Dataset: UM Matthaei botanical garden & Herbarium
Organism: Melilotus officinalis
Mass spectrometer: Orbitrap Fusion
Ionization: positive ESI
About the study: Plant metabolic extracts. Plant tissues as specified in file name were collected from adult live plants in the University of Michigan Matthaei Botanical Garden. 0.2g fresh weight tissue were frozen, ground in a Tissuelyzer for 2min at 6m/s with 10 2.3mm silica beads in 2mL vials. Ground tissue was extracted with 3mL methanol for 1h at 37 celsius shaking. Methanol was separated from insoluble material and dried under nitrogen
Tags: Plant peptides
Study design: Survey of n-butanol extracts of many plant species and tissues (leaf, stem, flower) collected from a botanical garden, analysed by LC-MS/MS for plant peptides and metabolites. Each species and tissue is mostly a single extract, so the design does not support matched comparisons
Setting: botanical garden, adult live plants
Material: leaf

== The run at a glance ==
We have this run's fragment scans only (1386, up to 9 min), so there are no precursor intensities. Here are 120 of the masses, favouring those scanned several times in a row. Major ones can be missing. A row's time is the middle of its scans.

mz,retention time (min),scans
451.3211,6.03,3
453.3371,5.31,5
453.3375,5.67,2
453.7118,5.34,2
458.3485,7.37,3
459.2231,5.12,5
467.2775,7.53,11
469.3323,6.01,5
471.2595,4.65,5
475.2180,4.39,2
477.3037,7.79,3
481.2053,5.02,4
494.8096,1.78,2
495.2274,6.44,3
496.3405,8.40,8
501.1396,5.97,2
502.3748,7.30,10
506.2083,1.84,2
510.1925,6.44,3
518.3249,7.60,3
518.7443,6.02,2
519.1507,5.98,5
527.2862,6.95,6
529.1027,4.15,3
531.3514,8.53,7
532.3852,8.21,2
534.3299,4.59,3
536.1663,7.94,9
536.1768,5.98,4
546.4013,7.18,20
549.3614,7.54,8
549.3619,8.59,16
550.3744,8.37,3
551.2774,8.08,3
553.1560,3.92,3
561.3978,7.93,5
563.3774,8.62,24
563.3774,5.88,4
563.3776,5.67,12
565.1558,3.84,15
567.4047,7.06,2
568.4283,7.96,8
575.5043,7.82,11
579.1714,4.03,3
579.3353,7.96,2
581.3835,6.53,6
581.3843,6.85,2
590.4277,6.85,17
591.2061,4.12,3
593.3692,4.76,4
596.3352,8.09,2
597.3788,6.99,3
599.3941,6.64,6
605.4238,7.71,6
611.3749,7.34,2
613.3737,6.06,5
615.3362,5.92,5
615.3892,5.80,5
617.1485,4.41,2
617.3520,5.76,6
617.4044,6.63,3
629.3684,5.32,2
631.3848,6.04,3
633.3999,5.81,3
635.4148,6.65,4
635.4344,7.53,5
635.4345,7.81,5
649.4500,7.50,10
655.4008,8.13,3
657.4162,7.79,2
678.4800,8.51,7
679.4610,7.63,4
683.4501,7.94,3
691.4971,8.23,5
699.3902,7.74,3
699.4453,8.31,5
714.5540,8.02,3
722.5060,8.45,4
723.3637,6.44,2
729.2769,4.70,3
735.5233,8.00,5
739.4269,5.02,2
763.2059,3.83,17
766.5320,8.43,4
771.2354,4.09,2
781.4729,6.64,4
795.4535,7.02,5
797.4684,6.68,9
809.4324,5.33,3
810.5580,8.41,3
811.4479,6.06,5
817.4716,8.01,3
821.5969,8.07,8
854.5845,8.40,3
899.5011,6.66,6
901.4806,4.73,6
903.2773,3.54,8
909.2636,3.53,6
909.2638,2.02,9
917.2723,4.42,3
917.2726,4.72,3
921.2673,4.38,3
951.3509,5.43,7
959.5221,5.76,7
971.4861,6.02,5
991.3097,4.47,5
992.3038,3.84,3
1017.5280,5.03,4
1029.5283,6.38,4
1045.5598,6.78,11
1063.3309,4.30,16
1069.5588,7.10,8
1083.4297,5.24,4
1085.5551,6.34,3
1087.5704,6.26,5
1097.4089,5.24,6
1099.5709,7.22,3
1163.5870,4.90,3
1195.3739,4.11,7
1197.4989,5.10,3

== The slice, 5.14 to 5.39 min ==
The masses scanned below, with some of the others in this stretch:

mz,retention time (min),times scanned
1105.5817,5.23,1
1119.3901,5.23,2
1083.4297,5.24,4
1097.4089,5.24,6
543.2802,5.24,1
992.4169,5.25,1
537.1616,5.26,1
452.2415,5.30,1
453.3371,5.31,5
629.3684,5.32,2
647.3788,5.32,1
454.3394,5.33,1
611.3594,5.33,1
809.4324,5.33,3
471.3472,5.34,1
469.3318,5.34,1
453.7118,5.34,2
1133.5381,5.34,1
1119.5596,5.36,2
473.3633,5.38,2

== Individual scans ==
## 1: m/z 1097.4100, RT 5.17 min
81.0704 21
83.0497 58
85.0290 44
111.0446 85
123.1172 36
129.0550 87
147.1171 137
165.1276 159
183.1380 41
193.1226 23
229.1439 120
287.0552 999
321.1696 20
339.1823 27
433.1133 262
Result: Best ion formula, uncertain: C56H62N6NaO16+. Another ion of the same compound would help confirm this.
Fragment ions:
  83.0497 = C5H7O+
  85.0290 = C4H5O2+
  111.0446 = C6H7O2+
  129.0550 = C6H9O3+
  147.1171 = C11H15+
  165.1276 = C11H17O+
  183.1380 = C11H19O2+

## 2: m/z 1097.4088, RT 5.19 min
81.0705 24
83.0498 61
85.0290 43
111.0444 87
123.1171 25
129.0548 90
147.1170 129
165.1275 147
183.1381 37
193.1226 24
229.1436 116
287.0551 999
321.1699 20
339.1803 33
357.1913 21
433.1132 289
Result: Best ion formula, uncertain: C56H62N6NaO16+. Another ion of the same compound would help confirm this.
Fragment ions:
  83.0498 = C5H7O+
  85.0290 = C4H5O2+
  111.0444 = C6H7O2+
  129.0548 = C6H9O3+
  147.1170 = C11H15+
  165.1275 = C11H17O+

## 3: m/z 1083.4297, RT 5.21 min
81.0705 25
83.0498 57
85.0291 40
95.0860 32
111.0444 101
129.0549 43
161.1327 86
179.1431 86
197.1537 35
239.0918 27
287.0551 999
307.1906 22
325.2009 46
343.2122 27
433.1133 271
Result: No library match. Formula: undetermined. Fragments with one fitting formula: 161.1327 C12H17+, 111.0444 C6H7O2+, 83.0498 C5H7O+.

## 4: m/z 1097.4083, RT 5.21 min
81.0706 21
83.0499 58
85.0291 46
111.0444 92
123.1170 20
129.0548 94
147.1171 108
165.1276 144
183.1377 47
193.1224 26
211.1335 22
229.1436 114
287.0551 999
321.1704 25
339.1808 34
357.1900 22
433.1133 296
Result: Best ion formula, uncertain: C56H62N6NaO16+. Another ion of the same compound would help confirm this.
Fragment ions:
  83.0499 = C5H7O+
  85.0291 = C4H5O2+
  111.0444 = C6H7O2+
  129.0548 = C6H9O3+
  147.1171 = C11H15+
  165.1276 = C11H17O+
  183.1377 = C11H19O2+

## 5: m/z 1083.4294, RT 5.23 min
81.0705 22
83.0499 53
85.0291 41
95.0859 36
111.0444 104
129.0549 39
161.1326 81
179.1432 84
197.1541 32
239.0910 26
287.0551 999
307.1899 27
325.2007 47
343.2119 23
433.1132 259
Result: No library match. Formula: undetermined. Fragments with one fitting formula: 161.1326 C12H17+, 111.0444 C6H7O2+, 83.0499 C5H7O+.

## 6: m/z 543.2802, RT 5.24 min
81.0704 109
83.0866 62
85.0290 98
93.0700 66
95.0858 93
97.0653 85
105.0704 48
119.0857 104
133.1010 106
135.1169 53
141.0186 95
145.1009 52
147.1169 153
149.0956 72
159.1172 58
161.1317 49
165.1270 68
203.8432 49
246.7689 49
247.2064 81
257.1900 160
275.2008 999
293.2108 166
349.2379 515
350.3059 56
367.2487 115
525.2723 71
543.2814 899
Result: Best ion formula, uncertain: C27H43O11+.
Fragment ions:
  81.0704 = C6H9+
  83.0866 = C6H11+
  85.0290 = C4H5O2+
  93.0700 = C7H9+
  95.0858 = C7H11+
  97.0653 = C6H9O+
  105.0704 = C8H9+
  119.0857 = C9H11+
  133.1010 = C10H13+
  135.1169 = C10H15+
  141.0186 = C6H5O4+
  145.1009 = C11H13+
  147.1169 = C11H15+
  149.0956 = C10H13O+
  159.1172 = C12H15+
  165.1270 = C11H17O+
  247.2064 = C17H27O+
  257.1900 = C18H25O+
  275.2008 = C18H27O2+
  293.2108 = C18H29O3+
  349.2379 = C21H33O4+ (C6H10O7 lost)
  367.2487 = C21H35O5+ (C6H8O6 lost)
  525.2723 = C27H41O10+ (H2O lost)
  543.2814 = C27H43O11+ precursor

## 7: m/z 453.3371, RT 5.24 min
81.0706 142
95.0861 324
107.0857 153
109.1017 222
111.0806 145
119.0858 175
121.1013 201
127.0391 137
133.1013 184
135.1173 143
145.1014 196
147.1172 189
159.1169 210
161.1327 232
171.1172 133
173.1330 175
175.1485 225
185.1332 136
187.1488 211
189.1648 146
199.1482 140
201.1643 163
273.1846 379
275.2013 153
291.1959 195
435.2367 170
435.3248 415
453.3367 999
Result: Ion formula C30H45O3+; adduct and structure open.
Fragment ions:
  81.0706 = C6H9+
  95.0861 = C7H11+
  107.0857 = C8H11+
  109.1017 = C8H13+
  111.0806 = C7H11O+
  119.0858 = C9H11+
  121.1013 = C9H13+
  127.0391 = C6H7O3+
  133.1013 = C10H13+
  135.1173 = C10H15+
  145.1014 = C11H13+
  147.1172 = C11H15+
  159.1169 = C12H15+
  161.1327 = C12H17+
  171.1172 = C13H15+
  173.1330 = C13H17+
  175.1485 = C13H19+
  185.1332 = C14H17+
  187.1488 = C14H19+
  189.1648 = C14H21+
  199.1482 = C15H19+
  201.1643 = C15H21+
  273.1846 = C18H25O2+ (C12H20O lost)
  275.2013 = C18H27O2+ (C12H18O lost)
  291.1959 = C18H27O3+ (C12H18 lost)
  453.3367 = C30H45O3+ precursor

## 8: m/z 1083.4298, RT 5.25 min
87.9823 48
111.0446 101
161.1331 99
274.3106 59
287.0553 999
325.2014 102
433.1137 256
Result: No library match. Formula: undetermined. Fragments with one fitting formula: 161.1331 C12H17+, 111.0446 C6H7O2+.

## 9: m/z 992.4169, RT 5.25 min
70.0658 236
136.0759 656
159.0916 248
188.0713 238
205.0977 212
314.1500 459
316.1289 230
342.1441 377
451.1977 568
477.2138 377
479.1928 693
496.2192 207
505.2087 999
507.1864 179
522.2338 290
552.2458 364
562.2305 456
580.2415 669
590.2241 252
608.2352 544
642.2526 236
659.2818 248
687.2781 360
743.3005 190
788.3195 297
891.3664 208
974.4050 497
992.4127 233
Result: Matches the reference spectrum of Legumenin. Formula C50H57N9O13, ion [M+H]+, structure N12CCCC1C(=O)NC(Cc1ccc(O)cc1)C(=O)NC1C(=O)NC(C(C)C)C(=O)NC(Cc3ccc(cc3)OC3CC(NC3=O)C2=O)C(=O)NC(C(C)O)C(=O)NC(C(=O)O)Cc2cn1c1ccccc21.
Fragment ions:
  70.0658 = C4H8N+ pyrrolinium (proline/pyrrolidine immonium)
  136.0759 = C8H10NO+ tyrosine immonium
  159.0916 = C10H11N2+ tryptophan immonium
  188.0713 = C11H10NO2+
  205.0977 = C11H13N2O2+
  314.1500 = C17H20N3O3+
  316.1289 = C14H16N6O3+•
  342.1441 = C16H18N6O3+•
  642.2526 = C29H36N7O10+
  891.3664 = C46H51N8O11+ (C4H7NO2 lost)
  974.4050 = C50H56N9O12+ (H2O lost)
  992.4127 = C50H58N9O13+ precursor

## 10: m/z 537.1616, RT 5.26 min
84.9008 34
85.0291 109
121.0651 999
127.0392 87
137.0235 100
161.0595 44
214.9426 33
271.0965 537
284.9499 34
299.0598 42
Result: Ion C25H29O13+, likely [M+H]+ of C25H28O13; structure open.
Fragment ions:
  85.0291 = C4H5O2+
  121.0651 = C8H9O+
  127.0392 = C6H7O3+
  137.0235 = C7H5O3+
  161.0595 = C10H9O2+
  271.0965 = C16H15O4+

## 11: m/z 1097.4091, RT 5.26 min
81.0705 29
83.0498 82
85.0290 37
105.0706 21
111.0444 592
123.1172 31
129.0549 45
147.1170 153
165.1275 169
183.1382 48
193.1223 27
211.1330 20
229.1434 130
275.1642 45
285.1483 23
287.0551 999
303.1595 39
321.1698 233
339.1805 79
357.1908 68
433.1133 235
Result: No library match. Formula: undetermined. Fragments with one fitting formula: 165.1275 C11H17O+, 147.1170 C11H15+, 111.0444 C6H7O2+, 83.0498 C5H7O+.

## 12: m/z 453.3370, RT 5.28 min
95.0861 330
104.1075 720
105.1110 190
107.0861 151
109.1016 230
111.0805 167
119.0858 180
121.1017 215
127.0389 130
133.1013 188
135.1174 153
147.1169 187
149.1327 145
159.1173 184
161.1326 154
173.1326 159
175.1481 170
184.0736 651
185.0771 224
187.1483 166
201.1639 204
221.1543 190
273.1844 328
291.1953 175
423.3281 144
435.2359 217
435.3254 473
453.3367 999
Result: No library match. Formula: undetermined. Mass differences fit CH2O to 423.3281. Fragments with one fitting formula: 173.1326 C13H17+, 161.1326 C12H17+, 159.1173 C12H15+, 149.1327 C11H17+, 147.1169 C11H15+, 135.1174 C10H15+, 133.1013 C10H13+, 127.0389 C6H7O3+, 121.1017 C9H13+, 119.0858 C9H11+, 111.0805 C7H11O+, 109.1016 C8H13+, 107.0861 C8H11+, 104.1075 C5H14NO+, 95.0861 C7H11+.

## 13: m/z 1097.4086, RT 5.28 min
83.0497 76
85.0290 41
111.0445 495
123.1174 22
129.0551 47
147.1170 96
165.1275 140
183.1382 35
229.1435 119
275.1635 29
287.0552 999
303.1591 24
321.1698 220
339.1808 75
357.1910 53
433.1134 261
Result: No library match. Formula: undetermined. Fragments with one fitting formula: 165.1275 C11H17O+, 147.1170 C11H15+, 111.0445 C6H7O2+, 83.0497 C5H7O+.

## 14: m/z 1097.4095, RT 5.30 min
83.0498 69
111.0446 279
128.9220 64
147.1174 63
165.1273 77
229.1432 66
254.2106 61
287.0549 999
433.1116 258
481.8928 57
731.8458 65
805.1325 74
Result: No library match. Formula: undetermined. Fragments with one fitting formula: 165.1273 C11H17O+, 147.1174 C11H15+, 111.0446 C6H7O2+, 83.0498 C5H7O+.

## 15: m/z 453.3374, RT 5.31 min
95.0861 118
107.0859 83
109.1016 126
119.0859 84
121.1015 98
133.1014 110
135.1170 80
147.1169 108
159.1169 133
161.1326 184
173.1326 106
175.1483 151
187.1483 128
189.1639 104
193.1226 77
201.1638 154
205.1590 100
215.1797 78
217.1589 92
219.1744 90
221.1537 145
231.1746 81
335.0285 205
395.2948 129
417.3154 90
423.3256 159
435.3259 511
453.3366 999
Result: Ion formula C30H45O3+; adduct and structure open.
Fragment ions:
  95.0861 = C7H11+
  107.0859 = C8H11+
  109.1016 = C8H13+
  119.0859 = C9H11+
  121.1015 = C9H13+
  133.1014 = C10H13+
  135.1170 = C10H15+
  147.1169 = C11H15+
  159.1169 = C12H15+
  161.1326 = C12H17+
  173.1326 = C13H17+
  175.1483 = C13H19+
  187.1483 = C14H19+
  189.1639 = C14H21+
  193.1226 = C12H17O2+
  201.1638 = C15H21+
  205.1590 = C14H21O+
  215.1797 = C16H23+
  217.1589 = C15H21O+
  219.1744 = C15H23O+
  221.1537 = C14H21O2+
  231.1746 = C16H23O+
  395.2948 = C27H39O2+ (C3H6O lost)
  417.3154 = C30H41O+ (2 H2O lost)
  423.3256 = C29H43O2+ (CH2O lost)
  435.3259 = C30H43O2+ (H2O lost)
  453.3366 = C30H45O3+ precursor

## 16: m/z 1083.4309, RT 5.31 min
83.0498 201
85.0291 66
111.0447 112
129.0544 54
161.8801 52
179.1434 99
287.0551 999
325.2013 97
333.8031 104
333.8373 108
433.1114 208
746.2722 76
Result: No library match. Formula: undetermined. Fragments with one fitting formula: 129.0544 C6H9O3+, 111.0447 C6H7O2+, 85.0291 C4H5O2+, 83.0498 C5H7O+.

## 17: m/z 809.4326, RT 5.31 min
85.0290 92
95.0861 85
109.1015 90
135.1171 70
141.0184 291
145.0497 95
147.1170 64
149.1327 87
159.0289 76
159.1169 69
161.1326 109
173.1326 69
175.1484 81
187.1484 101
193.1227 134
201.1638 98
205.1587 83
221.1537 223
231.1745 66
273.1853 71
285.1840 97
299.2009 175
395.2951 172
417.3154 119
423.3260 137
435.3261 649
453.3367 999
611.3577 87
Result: Ion formula C42H65O15+; adduct and structure open.
Fragment ions:
  85.0290 = C4H5O2+
  95.0861 = C7H11+
  109.1015 = C8H13+
  135.1171 = C10H15+
  141.0184 = C6H5O4+
  145.0497 = C6H9O4+
  147.1170 = C11H15+
  149.1327 = C11H17+
  159.0289 = C6H7O5+
  159.1169 = C12H15+
  161.1326 = C12H17+
  173.1326 = C13H17+
  175.1484 = C13H19+
  187.1484 = C14H19+
  193.1227 = C12H17O2+
  201.1638 = C15H21+
  205.1587 = C14H21O+
  221.1537 = C14H21O2+
  231.1745 = C16H23O+
  273.1853 = C18H25O2+
  299.2009 = C20H27O2+
  395.2951 = C27H39O2+
  417.3154 = C30H41O+
  423.3260 = C29H43O2+
  435.3261 = C30H43O2+
  453.3367 = C30H45O3+
  611.3577 = C36H51O8+ (C6H14O7 lost)

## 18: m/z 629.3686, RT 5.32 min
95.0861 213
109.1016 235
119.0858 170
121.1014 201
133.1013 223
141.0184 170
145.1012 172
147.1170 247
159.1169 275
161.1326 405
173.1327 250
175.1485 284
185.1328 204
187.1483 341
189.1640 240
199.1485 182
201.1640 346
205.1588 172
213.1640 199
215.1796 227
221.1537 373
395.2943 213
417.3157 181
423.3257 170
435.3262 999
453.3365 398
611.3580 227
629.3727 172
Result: Ion formula C36H53O9+; adduct and structure open.
Fragment ions:
  95.0861 = C7H11+
  109.1016 = C8H13+
  119.0858 = C9H11+
  121.1014 = C9H13+
  133.1013 = C10H13+
  141.0184 = C6H5O4+
  145.1012 = C11H13+
  147.1170 = C11H15+
  159.1169 = C12H15+
  161.1326 = C12H17+
  173.1327 = C13H17+
  175.1485 = C13H19+
  185.1328 = C14H17+
  187.1483 = C14H19+
  189.1640 = C14H21+
  199.1485 = C15H19+
  201.1640 = C15H21+
  205.1588 = C14H21O+
  213.1640 = C16H21+
  215.1796 = C16H23+
  221.1537 = C14H21O2+
  395.2943 = C27H39O2+
  417.3157 = C30H41O+
  423.3257 = C29H43O2+
  435.3262 = C30H43O2+ (C6H10O7 lost)
  453.3365 = C30H45O3+ (C6H8O6 lost)
  611.3580 = C36H51O8+ (H2O lost)
  629.3727 = C36H53O9+ precursor

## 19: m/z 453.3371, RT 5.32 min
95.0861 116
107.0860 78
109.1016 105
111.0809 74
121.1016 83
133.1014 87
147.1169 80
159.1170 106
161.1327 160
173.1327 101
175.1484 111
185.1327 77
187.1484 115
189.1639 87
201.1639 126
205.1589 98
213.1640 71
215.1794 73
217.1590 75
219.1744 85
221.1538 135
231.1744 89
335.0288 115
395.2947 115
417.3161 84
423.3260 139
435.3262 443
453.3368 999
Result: Ion formula C30H45O3+; adduct and structure open.
Fragment ions:
  95.0861 = C7H11+
  107.0860 = C8H11+
  109.1016 = C8H13+
  111.0809 = C7H11O+
  121.1016 = C9H13+
  133.1014 = C10H13+
  147.1169 = C11H15+
  159.1170 = C12H15+
  161.1327 = C12H17+
  173.1327 = C13H17+
  175.1484 = C13H19+
  185.1327 = C14H17+
  187.1484 = C14H19+
  189.1639 = C14H21+
  201.1639 = C15H21+
  205.1589 = C14H21O+
  213.1640 = C16H21+
  215.1794 = C16H23+
  217.1590 = C15H21O+
  219.1744 = C15H23O+
  221.1538 = C14H21O2+
  231.1744 = C16H23O+
  395.2947 = C27H39O2+ (C3H6O lost)
  417.3161 = C30H41O+ (2 H2O lost)
  423.3260 = C29H43O2+ (CH2O lost)
  435.3262 = C30H43O2+ (H2O lost)
  453.3368 = C30H45O3+ precursor

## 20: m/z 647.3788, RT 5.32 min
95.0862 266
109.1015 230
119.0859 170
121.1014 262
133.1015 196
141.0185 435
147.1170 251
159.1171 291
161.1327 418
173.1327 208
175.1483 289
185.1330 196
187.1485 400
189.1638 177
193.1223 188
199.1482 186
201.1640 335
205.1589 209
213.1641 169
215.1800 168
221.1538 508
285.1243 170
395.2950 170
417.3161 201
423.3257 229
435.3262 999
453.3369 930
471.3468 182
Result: Ion formula C36H55O10+; adduct and structure open.
Fragment ions:
  95.0862 = C7H11+
  109.1015 = C8H13+
  119.0859 = C9H11+
  121.1014 = C9H13+
  133.1015 = C10H13+
  141.0185 = C6H5O4+
  147.1170 = C11H15+
  159.1171 = C12H15+
  161.1327 = C12H17+
  173.1327 = C13H17+
  175.1483 = C13H19+
  185.1330 = C14H17+
  187.1485 = C14H19+
  189.1638 = C14H21+
  193.1223 = C12H17O2+
  199.1482 = C15H19+
  201.1640 = C15H21+
  205.1589 = C14H21O+
  213.1641 = C16H21+
  215.1800 = C16H23+
  221.1538 = C14H21O2+
  395.2950 = C27H39O2+
  417.3161 = C30H41O+
  423.3257 = C29H43O2+
  435.3262 = C30H43O2+
  453.3369 = C30H45O3+ (C6H10O7 lost)
  471.3468 = C30H47O4+ (C6H8O6 lost)

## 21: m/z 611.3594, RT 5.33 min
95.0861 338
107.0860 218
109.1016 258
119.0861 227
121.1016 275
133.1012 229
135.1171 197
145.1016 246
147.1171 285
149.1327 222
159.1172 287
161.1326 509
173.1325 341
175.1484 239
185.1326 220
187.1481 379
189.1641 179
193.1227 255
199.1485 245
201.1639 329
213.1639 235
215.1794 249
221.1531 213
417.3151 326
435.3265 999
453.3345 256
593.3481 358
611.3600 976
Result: Ion formula C36H51O8+; adduct and structure open. Another ion of the same compound would help confirm this.
Fragment ions:
  95.0861 = C7H11+
  107.0860 = C8H11+
  109.1016 = C8H13+
  119.0861 = C9H11+
  121.1016 = C9H13+
  133.1012 = C10H13+
  135.1171 = C10H15+
  145.1016 = C11H13+
  147.1171 = C11H15+
  149.1327 = C11H17+
  159.1172 = C12H15+
  161.1326 = C12H17+
  173.1325 = C13H17+
  175.1484 = C13H19+
  185.1326 = C14H17+
  187.1481 = C14H19+
  189.1641 = C14H21+
  193.1227 = C12H17O2+
  199.1485 = C15H19+
  201.1639 = C15H21+
  213.1639 = C16H21+
  215.1794 = C16H23+
  417.3151 = C30H41O+ (C6H10O7 lost)
  435.3265 = C30H43O2+ (C6H8O6 lost)
  593.3481 = C36H49O7+ (H2O lost)
  611.3600 = C36H51O8+ precursor

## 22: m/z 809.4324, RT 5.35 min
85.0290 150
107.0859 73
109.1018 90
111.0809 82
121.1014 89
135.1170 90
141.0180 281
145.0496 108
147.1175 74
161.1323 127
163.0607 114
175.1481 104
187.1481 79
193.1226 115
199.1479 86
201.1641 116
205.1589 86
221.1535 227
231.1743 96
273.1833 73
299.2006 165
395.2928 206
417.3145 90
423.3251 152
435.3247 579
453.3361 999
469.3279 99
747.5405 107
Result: Ion formula C42H65O15+; adduct and structure open.
Fragment ions:
  85.0290 = C4H5O2+
  107.0859 = C8H11+
  109.1018 = C8H13+
  111.0809 = C7H11O+
  121.1014 = C9H13+
  135.1170 = C10H15+
  141.0180 = C6H5O4+
  145.0496 = C6H9O4+
  147.1175 = C11H15+
  161.1323 = C12H17+
  163.0607 = C6H11O5+
  175.1481 = C13H19+
  187.1481 = C14H19+
  193.1226 = C12H17O2+
  199.1479 = C15H19+
  201.1641 = C15H21+
  205.1589 = C14H21O+
  221.1535 = C14H21O2+
  231.1743 = C16H23O+
  299.2006 = C20H27O2+
  453.3361 = C30H45O3+

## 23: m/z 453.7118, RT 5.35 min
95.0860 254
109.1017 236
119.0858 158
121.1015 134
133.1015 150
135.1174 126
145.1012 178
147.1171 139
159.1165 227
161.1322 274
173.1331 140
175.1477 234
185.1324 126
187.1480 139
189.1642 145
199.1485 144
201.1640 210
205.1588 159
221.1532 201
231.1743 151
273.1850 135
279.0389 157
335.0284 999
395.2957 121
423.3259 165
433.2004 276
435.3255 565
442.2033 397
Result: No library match. Formula: undetermined. Fragments with one fitting formula: 173.1331 C13H17+, 147.1171 C11H15+, 145.1012 C11H13+, 135.1174 C10H15+, 133.1015 C10H13+, 121.1015 C9H13+, 119.0858 C9H11+, 109.1017 C8H13+, 95.0860 C7H11+.

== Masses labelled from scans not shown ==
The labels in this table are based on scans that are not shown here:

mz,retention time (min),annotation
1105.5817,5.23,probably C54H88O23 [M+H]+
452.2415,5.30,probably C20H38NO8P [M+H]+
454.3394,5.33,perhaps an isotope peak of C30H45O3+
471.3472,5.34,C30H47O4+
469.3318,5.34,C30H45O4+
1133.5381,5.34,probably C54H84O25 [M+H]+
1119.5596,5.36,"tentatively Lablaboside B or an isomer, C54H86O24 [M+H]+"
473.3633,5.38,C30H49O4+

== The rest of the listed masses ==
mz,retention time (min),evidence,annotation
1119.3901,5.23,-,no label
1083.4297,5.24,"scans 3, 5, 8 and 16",no label
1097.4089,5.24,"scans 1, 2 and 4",tentatively C56H62N6NaO16+
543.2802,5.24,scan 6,tentatively C27H43O11+
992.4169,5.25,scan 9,"putatively Legumenin, C50H57N9O13 [M+H]+"
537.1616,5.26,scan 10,probably C25H28O13 [M+H]+
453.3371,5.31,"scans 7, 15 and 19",C30H45O3+
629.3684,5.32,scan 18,C36H53O9+
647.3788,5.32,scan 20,C36H55O10+
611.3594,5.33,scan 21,probably C36H51O8+
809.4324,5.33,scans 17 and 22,C42H65O15+
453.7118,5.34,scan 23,no label